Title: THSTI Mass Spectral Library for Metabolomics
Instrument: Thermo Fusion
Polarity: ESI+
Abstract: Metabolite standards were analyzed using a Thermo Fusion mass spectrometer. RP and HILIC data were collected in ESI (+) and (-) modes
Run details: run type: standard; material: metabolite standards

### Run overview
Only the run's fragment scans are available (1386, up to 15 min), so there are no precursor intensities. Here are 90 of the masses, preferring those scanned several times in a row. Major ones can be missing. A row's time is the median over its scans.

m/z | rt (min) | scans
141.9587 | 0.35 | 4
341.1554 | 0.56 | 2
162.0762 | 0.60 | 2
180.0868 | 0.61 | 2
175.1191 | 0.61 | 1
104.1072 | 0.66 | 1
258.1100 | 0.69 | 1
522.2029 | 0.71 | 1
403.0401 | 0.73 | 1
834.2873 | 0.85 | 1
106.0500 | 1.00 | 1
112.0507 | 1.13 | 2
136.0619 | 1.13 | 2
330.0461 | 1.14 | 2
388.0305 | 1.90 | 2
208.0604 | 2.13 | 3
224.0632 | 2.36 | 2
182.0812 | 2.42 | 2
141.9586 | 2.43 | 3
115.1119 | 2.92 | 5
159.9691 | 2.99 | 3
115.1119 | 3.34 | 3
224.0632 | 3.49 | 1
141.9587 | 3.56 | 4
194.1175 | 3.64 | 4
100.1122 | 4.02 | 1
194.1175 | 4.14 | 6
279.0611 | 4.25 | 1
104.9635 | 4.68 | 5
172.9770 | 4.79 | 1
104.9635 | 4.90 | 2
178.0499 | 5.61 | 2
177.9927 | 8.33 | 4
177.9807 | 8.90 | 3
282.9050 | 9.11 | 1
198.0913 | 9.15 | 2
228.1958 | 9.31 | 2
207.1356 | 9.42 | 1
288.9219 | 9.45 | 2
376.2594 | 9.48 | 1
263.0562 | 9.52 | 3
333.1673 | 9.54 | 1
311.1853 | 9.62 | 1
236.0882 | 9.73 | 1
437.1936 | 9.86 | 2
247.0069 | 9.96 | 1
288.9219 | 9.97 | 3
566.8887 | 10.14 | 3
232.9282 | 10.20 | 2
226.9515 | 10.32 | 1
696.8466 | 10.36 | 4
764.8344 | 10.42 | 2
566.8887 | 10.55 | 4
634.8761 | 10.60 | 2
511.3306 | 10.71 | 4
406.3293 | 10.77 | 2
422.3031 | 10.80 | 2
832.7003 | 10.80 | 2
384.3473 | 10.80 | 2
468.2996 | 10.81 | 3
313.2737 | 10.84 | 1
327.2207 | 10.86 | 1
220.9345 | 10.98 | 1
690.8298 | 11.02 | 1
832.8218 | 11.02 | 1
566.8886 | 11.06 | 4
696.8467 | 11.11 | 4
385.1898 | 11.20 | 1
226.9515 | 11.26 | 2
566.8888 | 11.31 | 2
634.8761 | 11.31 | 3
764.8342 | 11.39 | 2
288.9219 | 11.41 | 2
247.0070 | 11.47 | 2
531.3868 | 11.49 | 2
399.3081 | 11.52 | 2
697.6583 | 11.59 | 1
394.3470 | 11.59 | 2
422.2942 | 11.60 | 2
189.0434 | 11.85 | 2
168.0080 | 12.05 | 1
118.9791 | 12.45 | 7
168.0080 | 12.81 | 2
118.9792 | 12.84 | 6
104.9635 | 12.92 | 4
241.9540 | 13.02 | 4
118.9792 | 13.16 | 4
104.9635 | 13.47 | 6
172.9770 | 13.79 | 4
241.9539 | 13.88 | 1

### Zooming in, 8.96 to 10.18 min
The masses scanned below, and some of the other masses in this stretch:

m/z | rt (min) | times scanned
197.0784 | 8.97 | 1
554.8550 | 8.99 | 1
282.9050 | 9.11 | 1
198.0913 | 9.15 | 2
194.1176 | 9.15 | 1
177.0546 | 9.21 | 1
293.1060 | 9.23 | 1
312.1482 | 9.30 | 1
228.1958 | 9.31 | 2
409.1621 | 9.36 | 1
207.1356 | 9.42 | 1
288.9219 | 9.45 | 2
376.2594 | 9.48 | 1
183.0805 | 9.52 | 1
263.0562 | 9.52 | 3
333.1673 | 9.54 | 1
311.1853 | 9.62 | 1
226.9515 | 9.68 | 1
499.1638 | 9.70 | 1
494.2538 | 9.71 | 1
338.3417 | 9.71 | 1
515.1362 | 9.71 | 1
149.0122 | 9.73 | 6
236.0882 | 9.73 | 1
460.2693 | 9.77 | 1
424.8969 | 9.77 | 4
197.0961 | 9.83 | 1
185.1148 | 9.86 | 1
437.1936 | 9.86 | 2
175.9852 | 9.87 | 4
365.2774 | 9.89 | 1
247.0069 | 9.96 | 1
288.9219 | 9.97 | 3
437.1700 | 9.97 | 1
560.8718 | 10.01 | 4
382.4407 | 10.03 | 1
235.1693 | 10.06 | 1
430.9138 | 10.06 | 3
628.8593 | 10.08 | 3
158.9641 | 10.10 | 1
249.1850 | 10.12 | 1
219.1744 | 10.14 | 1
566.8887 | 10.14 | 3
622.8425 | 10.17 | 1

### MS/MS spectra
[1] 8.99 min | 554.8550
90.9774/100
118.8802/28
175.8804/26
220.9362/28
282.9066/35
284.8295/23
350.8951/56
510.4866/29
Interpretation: Likely inorganic or metal-containing ion. (p = 0.65)

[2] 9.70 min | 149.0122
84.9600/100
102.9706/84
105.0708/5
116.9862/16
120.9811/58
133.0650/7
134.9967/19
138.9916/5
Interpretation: Likely inorganic or metal-containing ion. (p = 0.80)

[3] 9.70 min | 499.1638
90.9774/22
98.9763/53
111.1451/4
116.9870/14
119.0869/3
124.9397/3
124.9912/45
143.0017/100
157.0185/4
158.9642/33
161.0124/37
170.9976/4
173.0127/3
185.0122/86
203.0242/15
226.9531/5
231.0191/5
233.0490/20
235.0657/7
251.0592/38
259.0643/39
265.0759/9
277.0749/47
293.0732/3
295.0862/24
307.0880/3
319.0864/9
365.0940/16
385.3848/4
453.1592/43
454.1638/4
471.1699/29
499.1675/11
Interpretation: Mass differences fit CO to 471.1699, CH2O2 to 453.1592.

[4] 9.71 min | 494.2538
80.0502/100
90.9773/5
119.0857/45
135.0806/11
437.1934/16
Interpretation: Candidate ion formulas, none certain: C29H36NO6+ 0.78. Under C29H36NO6+: assigned product ions: 135.0806 C9H11O+, 119.0857 C9H11+, 80.0502 C5H6N+.

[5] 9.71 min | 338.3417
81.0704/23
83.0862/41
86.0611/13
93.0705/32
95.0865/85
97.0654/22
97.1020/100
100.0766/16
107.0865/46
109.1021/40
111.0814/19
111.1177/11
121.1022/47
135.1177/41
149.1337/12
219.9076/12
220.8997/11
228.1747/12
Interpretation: Ion C22H44NO+, likely [M+H]+ of C22H43NO; structure open. (p = 0.90).
Peaks: 81.0704 = C6H9+; 83.0862 = C6H11+; 86.0611 = C4H8NO+; 93.0705 = C7H9+; 95.0865 = C7H11+; 97.0654 = C6H9O+; 97.1020 = C7H13+; 100.0766 = C5H10NO+; 107.0865 = C8H11+; 109.1021 = C8H13+; 111.0814 = C7H11O+; 111.1177 = C8H15+; 121.1022 = C9H13+; 135.1177 = C10H15+; 149.1337 = C11H17+

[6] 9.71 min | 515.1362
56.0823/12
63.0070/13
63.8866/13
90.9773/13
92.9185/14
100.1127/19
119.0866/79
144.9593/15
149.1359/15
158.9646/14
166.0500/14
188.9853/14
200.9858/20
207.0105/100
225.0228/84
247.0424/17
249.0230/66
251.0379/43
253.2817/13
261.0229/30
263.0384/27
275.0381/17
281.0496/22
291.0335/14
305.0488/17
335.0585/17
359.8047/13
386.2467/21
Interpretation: Small ions: 119.0866 C9H11+, 100.1127 C6H14N+.

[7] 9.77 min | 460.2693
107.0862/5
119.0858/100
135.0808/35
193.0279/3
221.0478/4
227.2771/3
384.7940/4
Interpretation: Best ion formula, uncertain: C26H38NO6+. This scan alone may not settle the call. (p = 0.79).
Peaks: 107.0862 = C8H11+; 119.0858 = C9H11+; 135.0808 = C9H11O+

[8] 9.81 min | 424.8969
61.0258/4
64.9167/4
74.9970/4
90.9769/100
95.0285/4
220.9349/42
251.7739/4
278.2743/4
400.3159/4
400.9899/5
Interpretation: Likely inorganic or metal-containing ion. (p = 0.65)

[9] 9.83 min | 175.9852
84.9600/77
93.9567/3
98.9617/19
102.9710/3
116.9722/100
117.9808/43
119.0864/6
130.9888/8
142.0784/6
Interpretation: Likely inorganic or metal-containing ion. (p = 0.80)

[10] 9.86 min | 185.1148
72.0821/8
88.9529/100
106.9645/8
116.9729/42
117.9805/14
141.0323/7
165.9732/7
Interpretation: Likely inorganic or metal-containing ion. (p = 0.80)

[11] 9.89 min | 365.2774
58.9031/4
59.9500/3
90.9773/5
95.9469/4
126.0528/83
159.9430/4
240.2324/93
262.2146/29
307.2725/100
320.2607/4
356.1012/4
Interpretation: Lauramidopropyl betaine, CCCCCCCCCCCC(=O)NCCC[N+](C)(C)CC(=O)[O-] or a close isomer (C19H38N2O3, [M+Na]+). (p = 0.93).
Peaks: 126.0528 = C4H9NNaO2+; 240.2324 = C15H30NO+; 262.2146 = C15H29NNaO+; 307.2725 = C17H36N2NaO+ (loss of C2H2O2)

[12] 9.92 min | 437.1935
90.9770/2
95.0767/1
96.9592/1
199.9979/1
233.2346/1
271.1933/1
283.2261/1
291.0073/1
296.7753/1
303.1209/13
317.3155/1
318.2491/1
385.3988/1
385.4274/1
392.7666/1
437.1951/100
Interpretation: Best ion formula, uncertain: C24H30NaO6+. (p = 0.74).
Peaks: 303.1209 = C15H20NaO5+; 437.1951 = precursor

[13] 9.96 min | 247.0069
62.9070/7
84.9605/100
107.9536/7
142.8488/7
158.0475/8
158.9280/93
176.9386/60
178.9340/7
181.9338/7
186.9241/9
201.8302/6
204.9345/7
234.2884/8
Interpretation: Likely inorganic or metal-containing ion. (p = 0.80)

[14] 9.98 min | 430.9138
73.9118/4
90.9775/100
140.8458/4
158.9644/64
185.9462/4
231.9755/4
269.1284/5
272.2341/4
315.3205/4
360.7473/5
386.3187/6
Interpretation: Likely salt cluster ion. (p = 0.65)

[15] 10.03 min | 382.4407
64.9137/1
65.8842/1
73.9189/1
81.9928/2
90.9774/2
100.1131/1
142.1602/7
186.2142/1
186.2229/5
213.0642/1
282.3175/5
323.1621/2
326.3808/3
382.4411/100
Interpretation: [M]+ of C26H56N; a weak lead is tributyl(tetradecyl)azanium, CCCCCCCCCCCCCC[N+](CCCC)(CCCC)CCCC or something close to it. (p = 0.65). Class: Organonitrogen compounds.
Peaks: 100.1131 = C6H14N+; 142.1602 = C9H20N+; 186.2229 = C12H28N+; 282.3175 = C19H40N+; 326.3808 = C22H48N+ (loss of C4H8); 382.4411 = precursor

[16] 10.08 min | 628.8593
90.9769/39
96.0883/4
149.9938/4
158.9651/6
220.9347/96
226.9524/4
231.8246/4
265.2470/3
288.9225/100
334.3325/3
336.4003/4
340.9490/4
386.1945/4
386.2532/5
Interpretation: Likely inorganic or metal-containing ion. (p = 0.80)

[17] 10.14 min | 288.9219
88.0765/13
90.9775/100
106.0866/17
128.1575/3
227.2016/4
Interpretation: Likely inorganic or metal-containing ion. (p = 0.80)

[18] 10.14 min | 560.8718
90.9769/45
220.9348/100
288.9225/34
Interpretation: Likely inorganic or metal-containing ion. (p = 0.80)

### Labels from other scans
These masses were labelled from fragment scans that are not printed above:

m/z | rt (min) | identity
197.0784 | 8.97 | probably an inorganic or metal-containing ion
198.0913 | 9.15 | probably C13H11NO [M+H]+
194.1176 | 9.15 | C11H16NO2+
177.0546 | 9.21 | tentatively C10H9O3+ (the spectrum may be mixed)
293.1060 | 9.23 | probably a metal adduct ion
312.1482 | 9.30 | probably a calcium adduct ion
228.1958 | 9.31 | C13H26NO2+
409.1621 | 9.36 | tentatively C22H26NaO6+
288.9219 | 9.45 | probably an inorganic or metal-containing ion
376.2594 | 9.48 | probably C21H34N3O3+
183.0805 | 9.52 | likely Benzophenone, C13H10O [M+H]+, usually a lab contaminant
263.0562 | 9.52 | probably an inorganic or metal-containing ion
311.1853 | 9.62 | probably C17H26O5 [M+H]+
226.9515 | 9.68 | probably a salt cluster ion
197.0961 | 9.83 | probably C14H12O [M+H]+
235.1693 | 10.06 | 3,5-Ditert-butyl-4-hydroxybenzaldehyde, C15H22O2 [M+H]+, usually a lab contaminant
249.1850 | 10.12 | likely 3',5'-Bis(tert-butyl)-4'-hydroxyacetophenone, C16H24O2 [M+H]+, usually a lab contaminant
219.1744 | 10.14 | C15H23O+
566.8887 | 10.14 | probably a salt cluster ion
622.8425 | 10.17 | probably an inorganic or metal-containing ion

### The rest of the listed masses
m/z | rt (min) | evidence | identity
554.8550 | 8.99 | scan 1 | probably an inorganic or metal-containing ion
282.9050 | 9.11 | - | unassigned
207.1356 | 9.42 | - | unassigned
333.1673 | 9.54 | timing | probably [M+Na]+ of the molecule that gives 311.1853 (C17H26O5)
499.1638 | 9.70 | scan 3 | unassigned
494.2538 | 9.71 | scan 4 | unassigned
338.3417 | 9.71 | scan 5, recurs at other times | probably C22H43NO [M+H]+ (perhaps background, or a peak's tail)
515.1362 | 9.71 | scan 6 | unassigned
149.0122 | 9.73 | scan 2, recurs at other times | probably an inorganic or metal-containing ion (perhaps background, or a peak's tail)
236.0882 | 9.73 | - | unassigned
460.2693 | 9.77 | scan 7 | tentatively C26H38NO6+
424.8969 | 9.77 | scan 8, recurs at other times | probably an inorganic or metal-containing ion (perhaps background, or a peak's tail)
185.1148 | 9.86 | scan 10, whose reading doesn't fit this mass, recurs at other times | unassigned (perhaps background, or a peak's tail)
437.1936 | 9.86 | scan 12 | tentatively C24H30NaO6+
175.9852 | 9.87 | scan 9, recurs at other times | probably an inorganic or metal-containing ion (perhaps background, or a peak's tail)
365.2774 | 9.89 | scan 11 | Lauramidopropyl betaine or an isomer, C19H38N2O3 [M+Na]+, usually a lab contaminant
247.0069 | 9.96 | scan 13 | probably an inorganic or metal-containing ion
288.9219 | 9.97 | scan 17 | probably an inorganic or metal-containing ion
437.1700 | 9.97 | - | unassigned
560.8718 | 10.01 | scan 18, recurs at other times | probably an inorganic or metal-containing ion (perhaps background, or a peak's tail)
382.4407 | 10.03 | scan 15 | tentatively tributyl(tetradecyl)azanium or an isomer, C26H56N [M]+
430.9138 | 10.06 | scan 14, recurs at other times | probably a salt cluster ion (perhaps background, or a peak's tail)
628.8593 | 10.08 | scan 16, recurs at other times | probably an inorganic or metal-containing ion (perhaps background, or a peak's tail)
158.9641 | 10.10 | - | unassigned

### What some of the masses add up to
- At 9.62 min, 2 masses probably come from one molecule, C17H26O5: 311.1853 [M+H]+ and 333.1673 [M+Na]+.